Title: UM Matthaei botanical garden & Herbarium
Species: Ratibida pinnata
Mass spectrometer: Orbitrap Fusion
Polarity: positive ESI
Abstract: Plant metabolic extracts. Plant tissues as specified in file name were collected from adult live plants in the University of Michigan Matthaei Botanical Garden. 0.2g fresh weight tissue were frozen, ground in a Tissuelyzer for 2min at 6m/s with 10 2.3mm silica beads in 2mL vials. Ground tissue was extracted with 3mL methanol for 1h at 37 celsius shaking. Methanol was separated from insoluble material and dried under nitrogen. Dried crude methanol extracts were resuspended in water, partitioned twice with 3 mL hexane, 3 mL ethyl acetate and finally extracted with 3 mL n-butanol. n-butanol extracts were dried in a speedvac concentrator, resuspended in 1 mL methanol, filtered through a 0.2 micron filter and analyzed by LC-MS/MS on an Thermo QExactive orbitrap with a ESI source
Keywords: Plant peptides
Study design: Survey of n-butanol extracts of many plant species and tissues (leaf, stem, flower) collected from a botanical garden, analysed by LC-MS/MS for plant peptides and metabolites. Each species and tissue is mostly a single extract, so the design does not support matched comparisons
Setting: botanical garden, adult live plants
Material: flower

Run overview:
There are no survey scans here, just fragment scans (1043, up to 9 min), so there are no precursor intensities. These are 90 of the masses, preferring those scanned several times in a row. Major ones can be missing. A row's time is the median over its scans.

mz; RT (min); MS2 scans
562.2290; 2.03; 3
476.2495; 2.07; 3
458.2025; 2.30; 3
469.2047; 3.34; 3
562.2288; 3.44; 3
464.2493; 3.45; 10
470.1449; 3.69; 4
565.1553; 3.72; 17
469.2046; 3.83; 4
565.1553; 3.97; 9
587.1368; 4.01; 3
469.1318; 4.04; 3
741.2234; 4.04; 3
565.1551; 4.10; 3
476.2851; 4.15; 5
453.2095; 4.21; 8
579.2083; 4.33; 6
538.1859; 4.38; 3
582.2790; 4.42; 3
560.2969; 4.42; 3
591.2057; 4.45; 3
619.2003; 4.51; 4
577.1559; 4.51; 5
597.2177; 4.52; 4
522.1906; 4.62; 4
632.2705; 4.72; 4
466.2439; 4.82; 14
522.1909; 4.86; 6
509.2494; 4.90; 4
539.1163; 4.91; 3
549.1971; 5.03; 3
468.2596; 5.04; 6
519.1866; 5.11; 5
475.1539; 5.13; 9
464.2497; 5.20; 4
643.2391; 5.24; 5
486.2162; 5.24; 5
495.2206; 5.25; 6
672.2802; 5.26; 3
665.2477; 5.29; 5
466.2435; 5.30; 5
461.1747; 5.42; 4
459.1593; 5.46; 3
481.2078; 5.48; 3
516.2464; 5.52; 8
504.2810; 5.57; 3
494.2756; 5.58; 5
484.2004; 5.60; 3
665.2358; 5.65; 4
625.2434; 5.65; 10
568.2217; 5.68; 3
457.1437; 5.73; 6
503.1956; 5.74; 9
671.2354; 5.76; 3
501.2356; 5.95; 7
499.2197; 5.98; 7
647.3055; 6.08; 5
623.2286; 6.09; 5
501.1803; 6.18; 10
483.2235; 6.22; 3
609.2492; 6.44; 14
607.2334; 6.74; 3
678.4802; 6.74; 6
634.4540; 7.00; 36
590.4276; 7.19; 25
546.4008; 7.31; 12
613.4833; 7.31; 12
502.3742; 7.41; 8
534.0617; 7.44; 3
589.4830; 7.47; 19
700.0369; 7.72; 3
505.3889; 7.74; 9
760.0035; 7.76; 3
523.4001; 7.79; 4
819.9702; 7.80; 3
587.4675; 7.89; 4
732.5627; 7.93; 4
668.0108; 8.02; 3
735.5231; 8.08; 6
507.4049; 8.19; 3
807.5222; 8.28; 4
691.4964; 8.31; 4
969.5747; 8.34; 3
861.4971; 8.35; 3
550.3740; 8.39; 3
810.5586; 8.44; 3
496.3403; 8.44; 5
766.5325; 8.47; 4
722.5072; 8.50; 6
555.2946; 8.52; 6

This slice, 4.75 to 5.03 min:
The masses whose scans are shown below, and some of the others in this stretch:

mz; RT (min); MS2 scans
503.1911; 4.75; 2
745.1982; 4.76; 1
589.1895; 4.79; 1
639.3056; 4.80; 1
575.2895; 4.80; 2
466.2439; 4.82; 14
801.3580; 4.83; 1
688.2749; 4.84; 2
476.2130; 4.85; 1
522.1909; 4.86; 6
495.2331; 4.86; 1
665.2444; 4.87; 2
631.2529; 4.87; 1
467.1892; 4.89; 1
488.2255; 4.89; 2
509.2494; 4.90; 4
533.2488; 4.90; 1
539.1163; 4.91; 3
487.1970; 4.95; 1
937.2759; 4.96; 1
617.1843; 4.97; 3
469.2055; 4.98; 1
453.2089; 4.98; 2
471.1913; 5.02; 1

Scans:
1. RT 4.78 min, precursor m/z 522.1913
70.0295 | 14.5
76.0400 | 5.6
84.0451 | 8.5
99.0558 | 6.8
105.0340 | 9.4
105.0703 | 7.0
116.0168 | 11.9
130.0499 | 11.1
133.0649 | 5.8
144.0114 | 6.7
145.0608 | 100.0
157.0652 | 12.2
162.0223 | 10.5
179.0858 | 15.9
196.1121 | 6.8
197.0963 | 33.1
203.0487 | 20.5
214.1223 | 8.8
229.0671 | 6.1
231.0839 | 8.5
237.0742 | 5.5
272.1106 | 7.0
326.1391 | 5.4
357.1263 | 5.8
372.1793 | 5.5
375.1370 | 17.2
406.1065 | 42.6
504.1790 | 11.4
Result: C24H32N3O8S+; most likely C24H31N3O8S as [M+H]+. No structure assigned. Estimated probability 0.96. Class: Carboxylic acids and derivatives.
Annotated peaks: 70.0295: C3H4NO+ | 76.0400: C2H6NO2+ | 84.0451: C4H6NO+ | 99.0558: C4H7N2O+ | 105.0340: C7H5O+ | 105.0703: C8H9+ | 116.0168: C4H6NOS+ | 130.0499: C5H8NO3+ | 133.0649: C9H9O+ | 144.0114: C5H6NO2S+ | 145.0608: C5H9N2O3+ | 157.0652: C11H9O+ | 162.0223: C5H8NO3S+ | 214.1223: C14H16NO+ | 229.0671: C5H13N2O8+ | 231.0839: C14H15OS+ | 237.0742: C16H13S+ | 272.1106: C16H18NOS+ | 357.1263: C19H21N2O3S+ | 375.1370: C19H23N2O4S+ | 406.1065: C18H20N3O6S+ | 504.1790: C24H30N3O7S+ (loss of H2O)

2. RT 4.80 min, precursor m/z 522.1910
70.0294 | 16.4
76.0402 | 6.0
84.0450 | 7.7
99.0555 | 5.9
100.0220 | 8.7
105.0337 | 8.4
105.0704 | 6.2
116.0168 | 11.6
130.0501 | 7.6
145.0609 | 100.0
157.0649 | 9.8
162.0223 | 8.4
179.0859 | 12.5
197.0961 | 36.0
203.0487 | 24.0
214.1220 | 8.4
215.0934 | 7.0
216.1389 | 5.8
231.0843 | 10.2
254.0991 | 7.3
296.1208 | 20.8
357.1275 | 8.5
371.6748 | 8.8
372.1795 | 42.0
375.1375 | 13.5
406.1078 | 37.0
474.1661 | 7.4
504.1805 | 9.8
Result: C24H32N3O8S+; most likely C24H31N3O8S as [M+H]+. No structure assigned. Estimated probability 0.95. Class: Carboxylic acids and derivatives.
Annotated peaks: 70.0294: C3H4NO+ | 76.0402: C2H6NO2+ | 84.0450: C4H6NO+ | 99.0555: C4H7N2O+ | 100.0220: C4H6NS+ | 105.0337: C7H5O+ | 105.0704: C8H9+ | 116.0168: C4H6NOS+ | 130.0501: C5H8NO3+ | 145.0609: C5H9N2O3+ | 157.0649: C11H9O+ | 162.0223: C5H8NO3S+ | 214.1220: C14H16NO+ | 216.1389: C14H18NO+ | 231.0843: C14H15OS+ | 296.1208: C17H18N3S+ | 357.1275: C19H21N2O3S+ | 375.1375: C19H23N2O4S+ | 406.1078: C18H20N3O6S+ | 504.1805: C24H30N3O7S+ (loss of H2O)

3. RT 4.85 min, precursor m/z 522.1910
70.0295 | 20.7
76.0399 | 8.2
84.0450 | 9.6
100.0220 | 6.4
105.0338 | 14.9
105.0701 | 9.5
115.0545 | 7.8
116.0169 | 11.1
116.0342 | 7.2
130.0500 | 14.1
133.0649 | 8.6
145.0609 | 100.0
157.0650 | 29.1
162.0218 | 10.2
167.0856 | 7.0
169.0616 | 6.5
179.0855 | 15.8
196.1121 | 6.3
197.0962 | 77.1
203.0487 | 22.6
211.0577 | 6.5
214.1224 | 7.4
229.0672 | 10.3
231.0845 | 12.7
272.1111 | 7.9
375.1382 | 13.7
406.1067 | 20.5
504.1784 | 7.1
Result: C24H32N3O8S+; most likely C24H31N3O8S as [M+H]+. No structure assigned. Estimated probability 0.96. Class: Carboxylic acids and derivatives.
Annotated peaks: 70.0295: C3H4NO+ | 76.0399: C2H6NO2+ | 84.0450: C4H6NO+ | 100.0220: C4H6NS+ | 105.0338: C7H5O+ | 105.0701: C8H9+ | 115.0545: C9H7+ | 116.0169: C4H6NOS+ | 116.0342: C4H6NO3+ | 130.0500: C5H8NO3+ | 133.0649: C9H9O+ | 145.0609: C5H9N2O3+ | 157.0650: C11H9O+ | 162.0218: C5H8NO3S+ | 169.0616: C7H9N2O3+ | 211.0577: C14H11S+ | 214.1224: C14H16NO+ | 231.0845: C14H15OS+ | 272.1111: C16H18NOS+ | 375.1382: C19H23N2O4S+ | 406.1067: C18H20N3O6S+ | 504.1784: C24H30N3O7S+ (loss of H2O)

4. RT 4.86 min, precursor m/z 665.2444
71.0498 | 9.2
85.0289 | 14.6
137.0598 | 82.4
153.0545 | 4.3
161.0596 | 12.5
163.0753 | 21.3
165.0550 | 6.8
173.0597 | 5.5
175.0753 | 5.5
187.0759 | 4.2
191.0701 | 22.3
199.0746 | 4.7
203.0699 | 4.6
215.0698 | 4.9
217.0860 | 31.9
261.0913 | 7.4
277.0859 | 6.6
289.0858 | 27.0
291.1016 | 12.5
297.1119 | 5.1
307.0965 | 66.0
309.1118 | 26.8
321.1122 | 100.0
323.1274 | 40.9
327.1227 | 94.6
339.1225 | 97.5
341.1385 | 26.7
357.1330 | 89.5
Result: Ion formula C32H41O15+; adduct and structure open. Estimated probability 0.96.
Annotated peaks: 71.0498: C4H7O+ | 85.0289: C4H5O2+ | 137.0598: C8H9O2+ | 153.0545: C8H9O3+ | 161.0596: C10H9O2+ | 163.0753: C10H11O2+ | 165.0550: C9H9O3+ | 173.0597: C11H9O2+ | 175.0753: C11H11O2+ | 187.0759: C12H11O2+ | 191.0701: C11H11O3+ | 199.0746: C13H11O2+ | 203.0699: C12H11O3+ | 215.0698: C13H11O3+ | 217.0860: C13H13O3+ | 261.0913: C18H13O2+ | 277.0859: C18H13O3+ | 289.0858: C19H13O3+ | 291.1016: C19H15O3+ | 297.1119: C18H17O4+ | 307.0965: C19H15O4+ | 309.1118: C19H17O4+ | 321.1122: C20H17O4+ | 323.1274: C20H19O4+ | 327.1227: C19H19O5+ | 339.1225: C20H19O5+ | 341.1385: C20H21O5+ | 357.1330: C20H21O6+

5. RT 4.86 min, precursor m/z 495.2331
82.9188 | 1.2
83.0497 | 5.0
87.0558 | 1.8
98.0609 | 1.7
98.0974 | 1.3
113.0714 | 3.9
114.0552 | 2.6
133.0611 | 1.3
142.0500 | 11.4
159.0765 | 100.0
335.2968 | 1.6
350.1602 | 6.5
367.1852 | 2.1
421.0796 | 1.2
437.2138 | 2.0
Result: By mass alone: 159.0765 C6H11N2O3+, 142.0500 C6H8NO3+. Tentative formulas, best first: C24H35N2O9+, score 0.36.

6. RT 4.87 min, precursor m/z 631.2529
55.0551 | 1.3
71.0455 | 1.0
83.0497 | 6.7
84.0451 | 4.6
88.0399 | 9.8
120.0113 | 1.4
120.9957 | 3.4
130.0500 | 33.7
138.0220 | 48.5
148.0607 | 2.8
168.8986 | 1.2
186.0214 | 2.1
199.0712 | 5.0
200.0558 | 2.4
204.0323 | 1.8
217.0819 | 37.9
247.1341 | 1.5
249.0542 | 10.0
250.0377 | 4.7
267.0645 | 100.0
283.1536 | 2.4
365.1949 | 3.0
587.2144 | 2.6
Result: By mass alone: 130.0500 C5H8NO3+, 88.0399 C3H6NO2+, 83.0497 C5H7O+. Tentative formulas, best first: C28H43N2O12S+, score 0.20.

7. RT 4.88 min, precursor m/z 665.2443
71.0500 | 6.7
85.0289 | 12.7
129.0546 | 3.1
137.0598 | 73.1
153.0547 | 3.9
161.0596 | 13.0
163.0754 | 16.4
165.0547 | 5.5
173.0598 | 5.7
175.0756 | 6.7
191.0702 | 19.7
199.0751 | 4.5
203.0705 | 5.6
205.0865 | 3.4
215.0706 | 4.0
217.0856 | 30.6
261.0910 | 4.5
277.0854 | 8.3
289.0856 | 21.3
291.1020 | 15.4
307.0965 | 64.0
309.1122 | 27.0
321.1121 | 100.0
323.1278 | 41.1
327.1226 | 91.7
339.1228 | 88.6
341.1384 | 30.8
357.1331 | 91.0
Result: Ion formula C32H41O15+; adduct and structure open. Estimated probability 0.96.
Annotated peaks: 71.0500: C4H7O+ | 85.0289: C4H5O2+ | 137.0598: C8H9O2+ | 161.0596: C10H9O2+ | 163.0754: C10H11O2+ | 165.0547: C9H9O3+ | 173.0598: C11H9O2+ | 175.0756: C11H11O2+ | 191.0702: C11H11O3+ | 199.0751: C13H11O2+ | 203.0705: C12H11O3+ | 217.0856: C13H13O3+ | 261.0910: C18H13O2+ | 277.0854: C18H13O3+ | 289.0856: C19H13O3+ | 291.1020: C19H15O3+ | 307.0965: C19H15O4+ | 309.1122: C19H17O4+ | 321.1121: C20H17O4+ | 323.1278: C20H19O4+ | 327.1226: C19H19O5+ | 339.1228: C20H19O5+ | 341.1384: C20H21O5+ | 357.1331: C20H21O6+

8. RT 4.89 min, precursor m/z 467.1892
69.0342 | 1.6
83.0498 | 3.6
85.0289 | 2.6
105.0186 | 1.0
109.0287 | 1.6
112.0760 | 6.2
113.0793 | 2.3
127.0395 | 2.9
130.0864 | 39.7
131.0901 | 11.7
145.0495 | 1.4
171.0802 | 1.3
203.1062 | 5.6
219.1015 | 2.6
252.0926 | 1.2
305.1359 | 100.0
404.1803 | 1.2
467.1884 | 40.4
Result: Neutral losses: C6H10O5 to 305.1359. By mass alone: 130.0864 C6H12NO2+, 112.0760 C6H10NO+.

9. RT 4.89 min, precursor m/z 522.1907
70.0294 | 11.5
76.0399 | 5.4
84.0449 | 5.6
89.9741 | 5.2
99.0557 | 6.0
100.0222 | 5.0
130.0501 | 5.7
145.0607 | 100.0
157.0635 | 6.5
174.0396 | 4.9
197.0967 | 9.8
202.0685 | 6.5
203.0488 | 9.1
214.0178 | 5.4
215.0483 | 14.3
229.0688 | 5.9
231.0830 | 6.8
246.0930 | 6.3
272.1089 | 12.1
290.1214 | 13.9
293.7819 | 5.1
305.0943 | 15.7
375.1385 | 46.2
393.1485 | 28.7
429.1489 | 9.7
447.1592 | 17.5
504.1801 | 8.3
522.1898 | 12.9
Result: C24H32N3O8S+; most likely C24H31N3O8S as [M+H]+. No structure assigned. Estimated probability 0.91.
Annotated peaks: 70.0294: C3H4NO+ | 76.0399: C2H6NO2+ | 84.0449: C4H6NO+ | 99.0557: C4H7N2O+ | 100.0222: C4H6NS+ | 130.0501: C5H8NO3+ | 145.0607: C5H9N2O3+ | 174.0396: C6H8NO5+ | 202.0685: C12H12NS+ | 214.0178: C8H8NO4S+ | 229.0688: C14H13OS+ | 246.0930: C5H16N3O8+ | 272.1089: C7H18N3O8+ | 290.1214: C16H20NO2S+ | 305.0943: C15H17N2O3S+ | 375.1385: C19H23N2O4S+ | 393.1485: C19H25N2O5S+ | 429.1489: C22H25N2O5S+ (loss of C2H7NO3) | 447.1592: C22H27N2O6S+ (loss of C2H5NO2) | 504.1801: C24H30N3O7S+ (loss of H2O) | 522.1898: C24H32N3O8S+ precursor
Candidates for C24H31N3O8S [M+H]+, with the chance of each: CCCC1(SCC(NC(=O)CCC(N)C(=O)O)C(=O)NCC(=O)O)C=CC2CC=CC3C(=O)OC1=C23 (10%) | none of these (90%)

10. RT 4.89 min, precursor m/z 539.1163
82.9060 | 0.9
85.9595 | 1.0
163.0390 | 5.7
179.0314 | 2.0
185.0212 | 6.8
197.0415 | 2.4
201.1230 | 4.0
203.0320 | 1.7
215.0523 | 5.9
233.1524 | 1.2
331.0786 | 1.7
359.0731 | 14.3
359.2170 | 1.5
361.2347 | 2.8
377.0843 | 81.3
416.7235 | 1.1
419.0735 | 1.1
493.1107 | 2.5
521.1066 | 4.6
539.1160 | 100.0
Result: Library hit: Isochlorogenic acid A; C25H24O12; [M+Na]+; O=C(C=Cc1ccc(O)c(O)c1)OC1CC(O)(C(=O)O)CC(OC(=O)C=Cc2ccc(O)c(O)c2)C1O. No standard was run, so an isomer is possible.
Annotated peaks: 163.0390: C9H7O3+ caffeoyl acylium | 179.0314: C7H8NaO4+ | 185.0212: C9H6NaO3+ | 197.0415: C7H10NaO5+ | 203.0320: C9H8NaO4+ | 215.0523: C7H12NaO6+ | 331.0786: C15H16NaO7+ | 359.0731: C16H16NaO8+ | 377.0843: C16H18NaO9+ | 493.1107: C24H22NaO10+ (loss of CH2O2) | 521.1066: C25H22NaO11+ (loss of H2O) | 539.1160: C25H24NaO12+ precursor

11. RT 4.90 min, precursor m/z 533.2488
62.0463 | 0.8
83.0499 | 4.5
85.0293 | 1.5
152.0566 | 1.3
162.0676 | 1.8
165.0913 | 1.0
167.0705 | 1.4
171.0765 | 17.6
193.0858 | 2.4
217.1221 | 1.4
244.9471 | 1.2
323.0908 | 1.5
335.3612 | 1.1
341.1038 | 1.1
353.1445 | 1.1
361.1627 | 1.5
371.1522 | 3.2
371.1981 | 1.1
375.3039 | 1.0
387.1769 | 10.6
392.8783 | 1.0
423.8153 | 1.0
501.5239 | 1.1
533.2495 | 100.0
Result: By mass alone: 171.0765 C7H11N2O3+, 85.0293 C4H5O2+, 83.0499 C5H7O+.

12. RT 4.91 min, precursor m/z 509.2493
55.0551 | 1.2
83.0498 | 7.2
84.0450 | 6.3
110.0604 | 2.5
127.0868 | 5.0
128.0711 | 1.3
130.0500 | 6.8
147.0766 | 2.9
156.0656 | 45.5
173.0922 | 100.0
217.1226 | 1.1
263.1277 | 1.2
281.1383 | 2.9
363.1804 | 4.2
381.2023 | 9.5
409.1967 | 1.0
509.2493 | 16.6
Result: Ion formula probably C25H37N2O9+. Estimated probability 0.51.
Annotated peaks: 83.0498: C5H7O+ | 84.0450: C4H6NO+ | 127.0868: C6H11N2O+ | 130.0500: C5H8NO3+ | 156.0656: C7H10NO3+ | 173.0922: C7H13N2O3+ | 363.1804: C20H27O6+ | 381.2023: C19H29N2O6+ | 509.2493: C25H37N2O9+ precursor

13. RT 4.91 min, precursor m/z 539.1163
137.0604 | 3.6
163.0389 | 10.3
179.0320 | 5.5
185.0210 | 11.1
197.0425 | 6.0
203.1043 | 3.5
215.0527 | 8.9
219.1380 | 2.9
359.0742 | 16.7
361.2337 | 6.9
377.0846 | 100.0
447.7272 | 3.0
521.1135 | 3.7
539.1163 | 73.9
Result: Isochlorogenic acid A, C25H24O12, [M+Na]+, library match (level 2). SMILES O=C(C=Cc1ccc(O)c(O)c1)OC1CC(O)(C(=O)O)CC(OC(=O)C=Cc2ccc(O)c(O)c2)C1O. Compound class: Organooxygen compounds.
Annotated peaks: 163.0389: C9H7O3+ caffeoyl acylium | 179.0320: C7H8NaO4+ | 185.0210: C9H6NaO3+ | 197.0425: C7H10NaO5+ | 215.0527: C7H12NaO6+ | 359.0742: C16H16NaO8+ | 377.0846: C16H18NaO9+ | 539.1163: C25H24NaO12+ precursor

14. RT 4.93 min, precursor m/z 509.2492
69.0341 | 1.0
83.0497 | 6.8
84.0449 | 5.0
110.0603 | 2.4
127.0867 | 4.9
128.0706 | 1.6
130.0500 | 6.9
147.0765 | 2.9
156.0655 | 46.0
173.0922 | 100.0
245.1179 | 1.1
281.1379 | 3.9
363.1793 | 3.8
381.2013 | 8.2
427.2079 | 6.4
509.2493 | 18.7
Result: Ion formula probably C25H37N2O9+. Estimated probability 0.51.
Annotated peaks: 83.0497: C5H7O+ | 84.0449: C4H6NO+ | 127.0867: C6H11N2O+ | 130.0500: C5H8NO3+ | 156.0655: C7H10NO3+ | 173.0922: C7H13N2O3+ | 381.2013: C19H29N2O6+ | 427.2079: C20H31N2O8+ (loss of C5H6O) | 509.2493: C25H37N2O9+ precursor

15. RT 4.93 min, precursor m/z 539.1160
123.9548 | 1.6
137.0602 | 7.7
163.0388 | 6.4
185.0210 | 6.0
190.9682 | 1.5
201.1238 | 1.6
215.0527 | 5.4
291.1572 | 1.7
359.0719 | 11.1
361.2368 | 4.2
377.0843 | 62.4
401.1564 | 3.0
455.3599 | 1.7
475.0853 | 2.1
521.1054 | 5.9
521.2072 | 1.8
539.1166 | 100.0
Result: Tentative: Isochlorogenic acid A (C25H24O12, [M+Na]+), O=C(C=Cc1ccc(O)c(O)c1)OC1CC(O)(C(=O)O)CC(OC(=O)C=Cc2ccc(O)c(O)c2)C1O, or a close isomer. Compound class: Organic oxygen compounds > Organooxygen compounds.
Annotated peaks: 163.0388: C9H7O3+ | 185.0210: C9H6NaO3+ | 215.0527: C7H12NaO6+ | 377.0843: C16H18NaO9+ | 521.1054: C25H22NaO11+ (loss of H2O) | 539.1166: C25H24NaO12+ precursor

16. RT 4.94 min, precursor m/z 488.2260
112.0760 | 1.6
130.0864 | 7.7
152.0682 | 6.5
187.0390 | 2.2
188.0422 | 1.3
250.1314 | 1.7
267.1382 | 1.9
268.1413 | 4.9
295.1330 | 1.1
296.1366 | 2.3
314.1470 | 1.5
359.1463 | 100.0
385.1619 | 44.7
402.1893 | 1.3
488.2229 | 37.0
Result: Ion formula probably C24H35NNaO8+. Estimated probability 0.53.
Annotated peaks: 130.0864: C6H12NO2+ | 152.0682: C6H11NNaO2+ | 359.1463: C18H24NaO6+ | 385.1619: C20H26NaO6+ | 488.2229: C24H35NNaO8+ precursor

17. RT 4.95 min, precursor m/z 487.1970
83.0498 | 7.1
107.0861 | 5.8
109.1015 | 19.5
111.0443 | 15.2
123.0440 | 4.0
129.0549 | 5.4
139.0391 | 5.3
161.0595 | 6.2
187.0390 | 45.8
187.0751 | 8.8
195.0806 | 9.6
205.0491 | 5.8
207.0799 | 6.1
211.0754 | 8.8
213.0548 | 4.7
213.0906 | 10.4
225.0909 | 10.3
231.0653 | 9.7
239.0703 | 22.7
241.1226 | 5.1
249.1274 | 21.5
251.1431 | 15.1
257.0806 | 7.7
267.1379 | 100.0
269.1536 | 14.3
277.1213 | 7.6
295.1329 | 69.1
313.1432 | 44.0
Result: Ion formula probably C26H31O9+. A better scan would help confirm this. Estimated probability 0.71.
Annotated peaks: 83.0498: C5H7O+ | 107.0861: C8H11+ | 109.1015: C8H13+ | 111.0443: C6H7O2+ | 123.0440: C7H7O2+ | 129.0549: C6H9O3+ | 139.0391: C7H7O3+ | 161.0595: C10H9O2+ | 187.0390: C11H7O3+ | 187.0751: C12H11O2+ | 195.0806: C14H11O+ | 205.0491: C11H9O4+ | 207.0799: C15H11O+ | 211.0754: C14H11O2+ | 213.0548: C13H9O3+ | 213.0906: C14H13O2+ | 225.0909: C15H13O2+ | 231.0653: C13H11O4+ | 239.0703: C15H11O3+ | 241.1226: C16H17O2+ | 249.1274: C18H17O+ | 251.1431: C18H19O+ | 257.0806: C15H13O4+ | 267.1379: C18H19O2+ | 269.1536: C18H21O2+ | 277.1213: C19H17O2+ | 295.1329: C19H19O3+ | 313.1432: C19H21O4+

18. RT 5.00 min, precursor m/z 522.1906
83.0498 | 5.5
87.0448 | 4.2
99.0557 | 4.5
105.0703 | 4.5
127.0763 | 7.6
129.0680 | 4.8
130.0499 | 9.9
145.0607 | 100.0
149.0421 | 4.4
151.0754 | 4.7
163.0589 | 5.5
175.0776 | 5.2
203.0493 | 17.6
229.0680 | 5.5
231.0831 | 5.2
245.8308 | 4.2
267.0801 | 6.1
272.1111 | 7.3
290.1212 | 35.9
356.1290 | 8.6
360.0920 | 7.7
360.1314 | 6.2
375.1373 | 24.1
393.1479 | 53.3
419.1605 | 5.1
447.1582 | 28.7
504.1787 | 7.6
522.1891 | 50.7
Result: C24H32N3O8S+; most likely C24H31N3O8S as [M+H]+. No structure assigned. Estimated probability 0.89. Class: Carboxylic acids and derivatives.
Annotated peaks: 83.0498: C5H7O+ | 87.0448: C4H7O2+ | 99.0557: C4H7N2O+ | 105.0703: C8H9+ | 127.0763: C7H11O2+ | 130.0499: C5H8NO3+ | 145.0607: C5H9N2O3+ | 149.0421: C9H9S+ | 151.0754: C9H11O2+ | 272.1111: C16H18NOS+ | 290.1212: C16H20NO2S+ | 360.0920: C18H18NO5S+ | 375.1373: C19H23N2O4S+ | 393.1479: C19H25N2O5S+ | 419.1605: C24H23N2O5+ | 447.1582: C22H27N2O6S+ (loss of C2H5NO2) | 504.1787: C24H30N3O7S+ (loss of H2O) | 522.1891: C24H32N3O8S+ precursor
Candidates for C24H31N3O8S [M+H]+, with the chance of each: CCCC1(SCC(NC(=O)CCC(N)C(=O)O)C(=O)NCC(=O)O)C=CC2CC=CC3C(=O)OC1=C23 (10%) | none of these (90%)

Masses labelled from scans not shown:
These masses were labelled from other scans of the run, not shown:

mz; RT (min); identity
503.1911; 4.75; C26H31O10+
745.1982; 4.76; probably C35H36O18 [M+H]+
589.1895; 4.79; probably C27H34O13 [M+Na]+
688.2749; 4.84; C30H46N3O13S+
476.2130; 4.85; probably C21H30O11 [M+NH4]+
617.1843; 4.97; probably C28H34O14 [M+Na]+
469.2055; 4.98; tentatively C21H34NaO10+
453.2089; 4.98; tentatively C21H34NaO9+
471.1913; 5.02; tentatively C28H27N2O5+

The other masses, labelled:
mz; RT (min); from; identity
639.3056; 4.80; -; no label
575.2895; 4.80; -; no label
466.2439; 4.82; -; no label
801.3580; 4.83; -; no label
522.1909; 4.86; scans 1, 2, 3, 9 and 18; probably C24H31N3O8S [M+H]+
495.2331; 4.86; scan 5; no label
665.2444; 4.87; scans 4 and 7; C32H41O15+
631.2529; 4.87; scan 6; no label
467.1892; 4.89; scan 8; no label
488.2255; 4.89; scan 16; tentatively C24H35NNaO8+
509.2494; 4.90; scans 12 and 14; tentatively C25H37N2O9+
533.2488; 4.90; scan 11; no label
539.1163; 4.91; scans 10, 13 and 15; putatively Isochlorogenic acid A, C25H24O12 [M+Na]+
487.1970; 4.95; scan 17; tentatively C26H31O9+
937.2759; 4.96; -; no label